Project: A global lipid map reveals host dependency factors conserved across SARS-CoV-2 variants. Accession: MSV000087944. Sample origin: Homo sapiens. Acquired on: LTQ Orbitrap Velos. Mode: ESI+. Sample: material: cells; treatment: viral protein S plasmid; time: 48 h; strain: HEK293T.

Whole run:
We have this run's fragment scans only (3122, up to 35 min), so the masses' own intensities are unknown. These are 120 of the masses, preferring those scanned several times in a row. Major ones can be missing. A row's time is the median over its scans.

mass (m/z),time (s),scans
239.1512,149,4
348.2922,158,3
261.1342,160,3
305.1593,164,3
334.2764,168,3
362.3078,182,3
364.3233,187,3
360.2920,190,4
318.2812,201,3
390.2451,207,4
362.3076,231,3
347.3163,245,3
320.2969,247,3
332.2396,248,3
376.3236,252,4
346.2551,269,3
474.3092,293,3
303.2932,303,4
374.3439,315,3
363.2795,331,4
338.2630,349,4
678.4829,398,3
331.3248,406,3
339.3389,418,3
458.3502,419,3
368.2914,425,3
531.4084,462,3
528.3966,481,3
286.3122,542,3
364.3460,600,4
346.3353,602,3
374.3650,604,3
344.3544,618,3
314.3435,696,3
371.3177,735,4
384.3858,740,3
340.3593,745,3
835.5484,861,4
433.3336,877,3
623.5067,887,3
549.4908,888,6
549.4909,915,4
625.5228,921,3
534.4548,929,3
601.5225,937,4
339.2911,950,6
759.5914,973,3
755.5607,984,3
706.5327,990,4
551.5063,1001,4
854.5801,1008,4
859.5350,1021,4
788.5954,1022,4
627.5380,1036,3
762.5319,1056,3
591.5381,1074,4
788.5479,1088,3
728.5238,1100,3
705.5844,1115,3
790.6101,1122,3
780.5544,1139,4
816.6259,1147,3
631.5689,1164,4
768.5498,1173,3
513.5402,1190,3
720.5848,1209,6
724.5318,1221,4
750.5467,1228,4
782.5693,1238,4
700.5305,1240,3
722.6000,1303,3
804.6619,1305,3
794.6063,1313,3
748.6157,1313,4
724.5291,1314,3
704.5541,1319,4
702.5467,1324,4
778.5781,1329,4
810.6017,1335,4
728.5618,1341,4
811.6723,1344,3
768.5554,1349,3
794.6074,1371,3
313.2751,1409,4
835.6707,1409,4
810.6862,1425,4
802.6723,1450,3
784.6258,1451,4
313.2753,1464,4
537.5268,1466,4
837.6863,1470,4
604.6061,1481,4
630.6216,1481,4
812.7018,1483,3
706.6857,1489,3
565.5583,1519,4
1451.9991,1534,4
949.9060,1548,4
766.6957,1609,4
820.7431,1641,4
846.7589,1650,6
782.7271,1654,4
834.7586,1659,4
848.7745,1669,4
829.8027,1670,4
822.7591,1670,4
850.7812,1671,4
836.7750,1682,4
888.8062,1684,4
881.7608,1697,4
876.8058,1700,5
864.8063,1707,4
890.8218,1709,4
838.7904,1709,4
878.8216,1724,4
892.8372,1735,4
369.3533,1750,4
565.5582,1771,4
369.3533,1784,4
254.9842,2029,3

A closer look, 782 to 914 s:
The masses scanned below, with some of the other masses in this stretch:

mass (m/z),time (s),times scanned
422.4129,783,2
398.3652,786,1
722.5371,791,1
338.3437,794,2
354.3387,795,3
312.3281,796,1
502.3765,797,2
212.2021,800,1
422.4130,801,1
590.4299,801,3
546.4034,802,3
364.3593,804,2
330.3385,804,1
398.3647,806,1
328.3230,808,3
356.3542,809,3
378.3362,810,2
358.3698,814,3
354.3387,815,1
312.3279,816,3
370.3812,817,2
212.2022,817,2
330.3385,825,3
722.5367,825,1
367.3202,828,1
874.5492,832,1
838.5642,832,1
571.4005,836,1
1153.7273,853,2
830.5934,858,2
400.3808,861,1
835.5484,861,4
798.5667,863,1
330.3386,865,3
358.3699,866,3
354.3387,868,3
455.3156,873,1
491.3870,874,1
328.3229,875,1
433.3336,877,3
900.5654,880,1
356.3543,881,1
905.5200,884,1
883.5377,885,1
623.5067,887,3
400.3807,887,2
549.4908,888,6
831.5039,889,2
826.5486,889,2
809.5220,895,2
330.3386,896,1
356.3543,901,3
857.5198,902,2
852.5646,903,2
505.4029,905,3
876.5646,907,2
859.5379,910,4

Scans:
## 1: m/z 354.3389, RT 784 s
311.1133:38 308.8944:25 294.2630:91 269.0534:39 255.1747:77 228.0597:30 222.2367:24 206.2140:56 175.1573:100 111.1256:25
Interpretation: Tentative composition C22H44NO2+. This scan alone may not settle the call. Some main peaks are unassigned, so the spectrum may be mixed.

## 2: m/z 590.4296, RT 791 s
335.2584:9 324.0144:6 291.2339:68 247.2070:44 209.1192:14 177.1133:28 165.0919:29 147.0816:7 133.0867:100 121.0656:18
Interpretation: [M+NH4]+ of C31H56O9; a weak lead is CCCCCCCCCc1ccc(OCCOCCOCCOCCOCCOCCOCCOCCO)cc1 or something close to it.
Peak assignments:
291.2339 C19H31O2+
247.2070 C17H27O+
209.1192 C12H17O3+
165.0919 C10H13O2+
147.0816 C10H11O+
121.0656 C8H9O+
Candidates for C31H56O9 [M+NH4]+, with the chance of each:
CCCCCCCCCc1ccc(OCCOCCOCCOCCOCCOCCOCCOCCO)cc1 (34%)
CCC(C)CCC(CC)c1ccc(OCCOCCOCCOCCOCCOCCOCCOCCO)cc1 (4%)
CCCCCCC(C)(C)c1ccc(OCCOCCOCCOCCOCCOCCOCCOCCO)cc1 (4%)
CCCCC(CCCC)c1ccc(OCCOCCOCCOCCOCCOCCOCCOCCO)cc1 (3%)
something else (55%)

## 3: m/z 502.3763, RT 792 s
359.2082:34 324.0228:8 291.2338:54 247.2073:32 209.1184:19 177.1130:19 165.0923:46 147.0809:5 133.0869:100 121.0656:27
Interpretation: [M+NH4]+ of C27H48O7; a weak lead is CCCCCCCCCc1ccc(OCCOCCOCCOCCOCCOCCO)cc1 or something close to it.
Peak assignments:
359.2082 C18H31O7+
247.2073 C17H27O+
209.1184 C12H17O3+
165.0923 C10H13O2+
147.0809 C10H11O+
121.0656 C8H9O+
Candidates for C27H48O7 [M+NH4]+, with the chance of each:
CCCCCCCCCc1ccc(OCCOCCOCCOCCOCCOCCO)cc1 (37%)
CCCCCCC(C)(C)c1ccc(OCCOCCOCCOCCOCCOCCO)cc1 (29%)
CCC(C)CCC(CC)c1ccc(OCCOCCOCCOCCOCCOCCO)cc1 (4%)
something else (30%)

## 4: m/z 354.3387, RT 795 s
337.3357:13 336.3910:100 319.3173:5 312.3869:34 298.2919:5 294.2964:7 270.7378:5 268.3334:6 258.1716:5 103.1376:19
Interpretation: Tentative composition C22H44NO2+. Some main peaks are unassigned, so the spectrum may be mixed.

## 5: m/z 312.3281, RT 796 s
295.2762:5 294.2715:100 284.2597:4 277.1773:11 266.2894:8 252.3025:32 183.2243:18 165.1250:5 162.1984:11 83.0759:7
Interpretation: Tentative composition C20H42NO+. This scan alone may not settle the call. Some main peaks are unassigned, so the spectrum may be mixed.

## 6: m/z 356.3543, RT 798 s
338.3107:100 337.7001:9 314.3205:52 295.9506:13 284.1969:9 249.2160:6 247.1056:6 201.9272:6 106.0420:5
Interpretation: Tentative composition C22H46NO2+. Some main peaks are unassigned, so the spectrum may be mixed.

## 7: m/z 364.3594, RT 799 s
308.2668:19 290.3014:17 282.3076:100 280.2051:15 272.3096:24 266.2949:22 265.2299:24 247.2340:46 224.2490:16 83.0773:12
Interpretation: Tentative composition C24H46NO+. This scan alone may not settle the call. Some main peaks are unassigned, so the spectrum may be mixed.

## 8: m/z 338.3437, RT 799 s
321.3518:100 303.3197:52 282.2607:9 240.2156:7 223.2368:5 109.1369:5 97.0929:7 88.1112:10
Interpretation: The ion is C22H44NO+. This scan alone may not settle the call. Some main peaks are unassigned, so the spectrum may be mixed.

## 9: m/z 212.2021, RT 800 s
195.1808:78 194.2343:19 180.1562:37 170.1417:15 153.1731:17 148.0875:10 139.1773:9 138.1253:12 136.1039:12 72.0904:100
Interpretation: The ion is C13H26NO+. This scan alone may not settle the call. Some main peaks are unassigned, so the spectrum may be mixed.

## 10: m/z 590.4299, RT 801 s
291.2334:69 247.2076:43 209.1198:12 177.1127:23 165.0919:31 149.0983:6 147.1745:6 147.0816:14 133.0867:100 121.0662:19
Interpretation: [M+NH4]+ of C31H56O9; a weak lead is CCCCCCCCCc1ccc(OCCOCCOCCOCCOCCOCCOCCOCCO)cc1 or something close to it.
Peak assignments:
291.2334 C19H31O2+
247.2076 C17H27O+
165.0919 C10H13O2+
147.0816 C10H11O+
121.0662 C8H9O+
Candidates for C31H56O9 [M+NH4]+, with the chance of each:
CCCCCCCCCc1ccc(OCCOCCOCCOCCOCCOCCOCCOCCO)cc1 (34%)
CCC(C)CCC(CC)c1ccc(OCCOCCOCCOCCOCCOCCOCCOCCO)cc1 (4%)
CCCCCCC(C)(C)c1ccc(OCCOCCOCCOCCOCCOCCOCCOCCO)cc1 (4%)
CCCCC(CCCC)c1ccc(OCCOCCOCCOCCOCCOCCOCCOCCO)cc1 (3%)
something else (55%)

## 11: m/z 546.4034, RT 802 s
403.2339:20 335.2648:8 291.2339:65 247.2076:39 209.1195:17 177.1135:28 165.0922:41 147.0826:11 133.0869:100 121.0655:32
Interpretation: [M+NH4]+ of C29H52O8; a weak lead is CCCCCCCCCc1ccc(OCCOCCOCCOCCOCCOCCOCCO)cc1 or something close to it.
Peak assignments:
403.2339 C20H35O8+
291.2339 C19H31O2+
247.2076 C17H27O+
165.0922 C10H13O2+
121.0655 C8H9O+
Candidates for C29H52O8 [M+NH4]+, with the chance of each:
CCCCCCCCCc1ccc(OCCOCCOCCOCCOCCOCCOCCO)cc1 (21%)
CCCCCCC(C)(C)c1ccc(OCCOCCOCCOCCOCCOCCOCCO)cc1 (17%)
something else (62%)

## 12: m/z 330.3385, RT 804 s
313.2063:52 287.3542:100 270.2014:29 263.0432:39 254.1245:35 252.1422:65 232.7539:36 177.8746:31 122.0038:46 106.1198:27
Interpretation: Tentative composition C20H44NO2+. Some main peaks are unassigned, so the spectrum may be mixed.

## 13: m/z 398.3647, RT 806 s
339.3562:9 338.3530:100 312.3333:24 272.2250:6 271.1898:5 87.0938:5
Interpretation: The ion is C24H48NO3+. This scan alone may not settle the call.

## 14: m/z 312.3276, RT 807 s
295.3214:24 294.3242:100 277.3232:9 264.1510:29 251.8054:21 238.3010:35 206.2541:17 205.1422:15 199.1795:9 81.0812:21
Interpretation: Tentative composition C20H42NO+. This scan alone may not settle the call. Some main peaks are unassigned, so the spectrum may be mixed.

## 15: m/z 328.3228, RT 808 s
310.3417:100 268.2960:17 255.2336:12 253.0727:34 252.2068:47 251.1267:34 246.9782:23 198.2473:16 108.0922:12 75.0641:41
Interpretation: The ion is C20H42NO2+. Some main peaks are unassigned, so the spectrum may be mixed.

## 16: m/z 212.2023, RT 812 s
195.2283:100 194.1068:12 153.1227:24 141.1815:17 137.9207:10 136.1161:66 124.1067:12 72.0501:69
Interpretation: Tentative composition C13H26NO+. Some main peaks are unassigned, so the spectrum may be mixed.

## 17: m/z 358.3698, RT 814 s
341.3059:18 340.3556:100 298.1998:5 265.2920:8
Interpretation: Tentative composition C22H48NO2+.

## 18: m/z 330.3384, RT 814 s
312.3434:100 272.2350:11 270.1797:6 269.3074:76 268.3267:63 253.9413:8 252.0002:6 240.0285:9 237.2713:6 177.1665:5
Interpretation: Tentative composition C20H44NO2+. Some main peaks are unassigned, so the spectrum may be mixed.

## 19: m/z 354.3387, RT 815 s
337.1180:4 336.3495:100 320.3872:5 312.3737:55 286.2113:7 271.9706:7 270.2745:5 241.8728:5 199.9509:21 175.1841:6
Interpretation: Tentative composition C22H44NO2+. Some main peaks are unassigned, so the spectrum may be mixed.

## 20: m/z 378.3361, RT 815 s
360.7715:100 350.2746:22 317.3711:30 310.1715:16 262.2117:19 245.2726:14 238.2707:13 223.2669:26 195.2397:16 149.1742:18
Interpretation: The ion is C22H45NNaO2+. This ion alone may not settle the call. Some main peaks are unassigned, so the spectrum may be mixed.

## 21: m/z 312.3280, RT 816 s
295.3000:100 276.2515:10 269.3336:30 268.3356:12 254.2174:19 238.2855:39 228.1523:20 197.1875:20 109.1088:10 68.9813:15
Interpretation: Tentative composition C20H42NO+. Some main peaks are unassigned, so the spectrum may be mixed.

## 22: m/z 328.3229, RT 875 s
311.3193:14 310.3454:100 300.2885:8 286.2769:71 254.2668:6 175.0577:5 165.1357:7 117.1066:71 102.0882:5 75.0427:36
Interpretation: The ion is C20H42NO2+. Some main peaks are unassigned, so the spectrum may be mixed.

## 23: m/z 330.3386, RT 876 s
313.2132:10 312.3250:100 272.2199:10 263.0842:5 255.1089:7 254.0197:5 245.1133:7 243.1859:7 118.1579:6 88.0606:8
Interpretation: Tentative composition C20H44NO2+.

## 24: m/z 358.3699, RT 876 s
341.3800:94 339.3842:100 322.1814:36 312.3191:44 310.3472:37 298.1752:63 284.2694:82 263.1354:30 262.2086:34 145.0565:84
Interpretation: The ion is C22H48NO2+.

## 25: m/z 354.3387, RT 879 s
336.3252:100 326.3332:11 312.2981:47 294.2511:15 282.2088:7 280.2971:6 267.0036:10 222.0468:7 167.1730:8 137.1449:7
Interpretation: Tentative composition C22H44NO2+. This scan alone may not settle the call.

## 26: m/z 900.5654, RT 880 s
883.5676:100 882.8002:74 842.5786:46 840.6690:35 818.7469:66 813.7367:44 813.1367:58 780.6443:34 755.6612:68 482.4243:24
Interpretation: Tentative composition C47H83NO13P+. This scan alone may not settle the call. Some main peaks are unassigned, so the spectrum may be mixed.

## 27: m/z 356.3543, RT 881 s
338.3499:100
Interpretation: Tentative composition C22H46NO2+. Some main peaks are unassigned, so the spectrum may be mixed.

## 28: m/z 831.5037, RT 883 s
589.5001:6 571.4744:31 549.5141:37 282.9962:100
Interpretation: Tentative composition C41H77NaO13P+. This scan alone may not settle the call.

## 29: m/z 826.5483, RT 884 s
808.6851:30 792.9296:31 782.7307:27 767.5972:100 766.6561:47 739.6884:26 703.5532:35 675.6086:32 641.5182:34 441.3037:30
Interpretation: Tentative composition C41H81NO13P+. This ion alone may not settle the call. Some main peaks are unassigned, so the spectrum may be mixed.

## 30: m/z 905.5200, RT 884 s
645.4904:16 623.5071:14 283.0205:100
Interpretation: [M+Na]+ of PI 38:6, C47H79O13P.
Peak assignments:
623.5071 C41H67O4+
283.0205 C6H13NaO9P+

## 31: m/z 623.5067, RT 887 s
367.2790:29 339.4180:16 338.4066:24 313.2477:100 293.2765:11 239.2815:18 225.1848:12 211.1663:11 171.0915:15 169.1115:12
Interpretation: The ion is C41H67O4+. This scan alone may not settle the call. Some main peaks are unassigned, so the spectrum may be mixed.

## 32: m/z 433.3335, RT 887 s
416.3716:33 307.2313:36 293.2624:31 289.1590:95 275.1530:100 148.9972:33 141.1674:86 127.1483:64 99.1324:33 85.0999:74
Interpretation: Tentative composition C27H45O4+. Some main peaks are unassigned, so the spectrum may be mixed.

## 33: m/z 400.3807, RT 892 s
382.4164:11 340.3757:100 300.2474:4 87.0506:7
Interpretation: The ion is C24H50NO3+. This scan alone may not settle the call.

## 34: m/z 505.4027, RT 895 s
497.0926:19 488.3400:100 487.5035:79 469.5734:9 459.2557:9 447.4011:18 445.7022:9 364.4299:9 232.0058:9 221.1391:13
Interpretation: Tentative composition C30H53N2O4+. This scan alone may not settle the call. Some main peaks are unassigned, so the spectrum may be mixed.

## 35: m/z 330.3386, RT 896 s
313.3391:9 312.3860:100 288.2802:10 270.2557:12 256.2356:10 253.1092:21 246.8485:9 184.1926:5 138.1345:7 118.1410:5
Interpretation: Tentative composition C20H44NO2+. Some main peaks are unassigned, so the spectrum may be mixed.

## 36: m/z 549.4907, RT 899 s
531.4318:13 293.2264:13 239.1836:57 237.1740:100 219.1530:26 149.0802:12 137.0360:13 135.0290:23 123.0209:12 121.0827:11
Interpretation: Tentative composition C35H65O4+. This scan alone may not settle the call. Some main peaks are unassigned, so the spectrum may be mixed.

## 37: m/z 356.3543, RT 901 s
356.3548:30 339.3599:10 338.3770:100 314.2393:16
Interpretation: Tentative composition C22H46NO2+. Some main peaks are unassigned, so the spectrum may be mixed.

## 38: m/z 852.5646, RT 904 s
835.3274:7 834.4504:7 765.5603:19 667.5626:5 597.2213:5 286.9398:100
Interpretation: Tentative composition C48H79NNaO10+. This ion alone may not settle the call. Some main peaks are unassigned, so the spectrum may be mixed.

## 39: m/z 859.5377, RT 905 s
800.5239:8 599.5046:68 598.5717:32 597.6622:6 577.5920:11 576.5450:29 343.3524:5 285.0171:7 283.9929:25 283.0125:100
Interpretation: Tentative composition C45H80O13P+.

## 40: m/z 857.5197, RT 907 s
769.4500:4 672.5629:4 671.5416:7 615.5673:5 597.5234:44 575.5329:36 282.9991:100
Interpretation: Ion C43H79NaO13P+, likely [M+Na]+ of C43H79O13P; structure open. This scan alone may not settle the call.
Peak assignments:
671.5416 C39H76O6P+
597.5234 C38H70NaO3+
282.9991 C9H9NaO7P+

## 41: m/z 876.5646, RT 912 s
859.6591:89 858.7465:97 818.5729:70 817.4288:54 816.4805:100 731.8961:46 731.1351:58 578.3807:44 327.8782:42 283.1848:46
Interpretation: Tentative composition C45H83NO13P+.

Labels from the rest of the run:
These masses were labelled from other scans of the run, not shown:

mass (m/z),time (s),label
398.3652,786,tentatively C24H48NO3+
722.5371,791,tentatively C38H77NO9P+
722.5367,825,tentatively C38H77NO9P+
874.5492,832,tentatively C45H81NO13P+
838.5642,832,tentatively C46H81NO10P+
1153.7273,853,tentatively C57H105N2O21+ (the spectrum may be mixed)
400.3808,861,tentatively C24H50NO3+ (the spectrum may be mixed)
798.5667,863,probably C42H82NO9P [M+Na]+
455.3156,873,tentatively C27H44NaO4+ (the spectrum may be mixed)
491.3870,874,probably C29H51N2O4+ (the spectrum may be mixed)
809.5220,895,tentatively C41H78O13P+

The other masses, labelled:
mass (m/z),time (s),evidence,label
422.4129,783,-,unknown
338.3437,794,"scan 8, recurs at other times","probably C22H44NO+ (the spectrum may be mixed) (perhaps background, or a peak's tail)"
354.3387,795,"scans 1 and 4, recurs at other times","tentatively C22H44NO2+ (the spectrum may be mixed) (perhaps background, or a peak's tail)"
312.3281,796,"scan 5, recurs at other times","tentatively C20H42NO+ (the spectrum may be mixed) (perhaps background, or a peak's tail)"
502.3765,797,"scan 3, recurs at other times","tentatively CCCCCCCCCc1ccc(OCCOCCOCCOCCOCCOCCO)cc1 or an isomer, C27H48O7 [M+NH4]+, usually a lab contaminant (perhaps background, or a peak's tail)"
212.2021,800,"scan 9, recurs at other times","probably C13H26NO+ (the spectrum may be mixed) (perhaps background, or a peak's tail)"
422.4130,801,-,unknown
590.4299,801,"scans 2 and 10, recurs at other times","tentatively CCCCCCCCCc1ccc(OCCOCCOCCOCCOCCOCCOCCOCCO)cc1 or an isomer, C31H56O9 [M+NH4]+, usually a lab contaminant (perhaps background, or a peak's tail)"
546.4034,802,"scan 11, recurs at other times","tentatively CCCCCCCCCc1ccc(OCCOCCOCCOCCOCCOCCOCCO)cc1 or an isomer, C29H52O8 [M+NH4]+, usually a lab contaminant (perhaps background, or a peak's tail)"
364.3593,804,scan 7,tentatively C24H46NO+ (the spectrum may be mixed)
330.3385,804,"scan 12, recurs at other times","tentatively C20H44NO2+ (the spectrum may be mixed) (perhaps background, or a peak's tail)"
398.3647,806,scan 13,probably C24H48NO3+
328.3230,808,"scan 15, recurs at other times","probably C20H42NO2+ (the spectrum may be mixed) (perhaps background, or a peak's tail)"
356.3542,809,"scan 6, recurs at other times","tentatively C22H46NO2+ (the spectrum may be mixed) (perhaps background, or a peak's tail)"
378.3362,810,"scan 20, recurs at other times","probably C22H45NNaO2+ (the spectrum may be mixed) (perhaps background, or a peak's tail)"
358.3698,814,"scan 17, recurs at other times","tentatively C22H48NO2+ (perhaps background, or a peak's tail)"
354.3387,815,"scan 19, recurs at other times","tentatively C22H44NO2+ (the spectrum may be mixed) (perhaps background, or a peak's tail)"
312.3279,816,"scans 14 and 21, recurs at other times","tentatively C20H42NO+ (the spectrum may be mixed) (perhaps background, or a peak's tail)"
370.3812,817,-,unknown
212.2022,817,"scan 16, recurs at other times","tentatively C13H26NO+ (the spectrum may be mixed) (perhaps background, or a peak's tail)"
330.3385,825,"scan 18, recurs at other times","tentatively C20H44NO2+ (the spectrum may be mixed) (perhaps background, or a peak's tail)"
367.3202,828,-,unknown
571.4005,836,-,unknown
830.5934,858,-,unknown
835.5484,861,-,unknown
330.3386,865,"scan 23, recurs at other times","tentatively C20H44NO2+ (perhaps background, or a peak's tail)"
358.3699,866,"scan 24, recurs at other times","probably C22H48NO2+ (perhaps background, or a peak's tail)"
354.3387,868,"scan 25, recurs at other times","tentatively C22H44NO2+ (perhaps background, or a peak's tail)"
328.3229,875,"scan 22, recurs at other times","probably C20H42NO2+ (the spectrum may be mixed) (perhaps background, or a peak's tail)"
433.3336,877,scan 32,tentatively C27H45O4+ (the spectrum may be mixed)
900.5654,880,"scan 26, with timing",probably [M+NH4]+ of the molecule that gives 905.5200 (PI 38:6)
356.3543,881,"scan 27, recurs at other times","tentatively C22H46NO2+ (the spectrum may be mixed) (perhaps background, or a peak's tail)"
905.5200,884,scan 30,"PI 38:6, C47H79O13P [M+Na]+"
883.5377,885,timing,probably [M+H]+ of the molecule that gives 905.5200 (PI 38:6)
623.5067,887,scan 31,probably C41H67O4+ (the spectrum may be mixed)
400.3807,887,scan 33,probably C24H50NO3+
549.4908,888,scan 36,tentatively C35H65O4+ (the spectrum may be mixed)
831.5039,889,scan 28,tentatively C41H77NaO13P+
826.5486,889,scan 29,tentatively C41H81NO13P+ (the spectrum may be mixed)
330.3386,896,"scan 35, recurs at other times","tentatively C20H44NO2+ (the spectrum may be mixed) (perhaps background, or a peak's tail)"
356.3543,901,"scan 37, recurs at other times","tentatively C22H46NO2+ (the spectrum may be mixed) (perhaps background, or a peak's tail)"
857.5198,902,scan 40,probably C43H79O13P [M+Na]+
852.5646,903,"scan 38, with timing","tentatively C48H79NNaO10+ (the spectrum may be mixed), though it may just be [M+NH4]+ of the molecule that gives 857.5198 (C43H79O13P)"
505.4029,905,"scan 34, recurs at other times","tentatively C30H53N2O4+ (the spectrum may be mixed) (perhaps background, or a peak's tail)"
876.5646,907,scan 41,tentatively C45H83NO13P+
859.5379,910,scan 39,tentatively C45H80O13P+

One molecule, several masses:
- At 884 s, 3 masses probably come from one molecule, PI 38:6 (C47H79O13P): 905.5200 [M+Na]+, 883.5377 [M+H]+ and 900.5654 [M+NH4]+.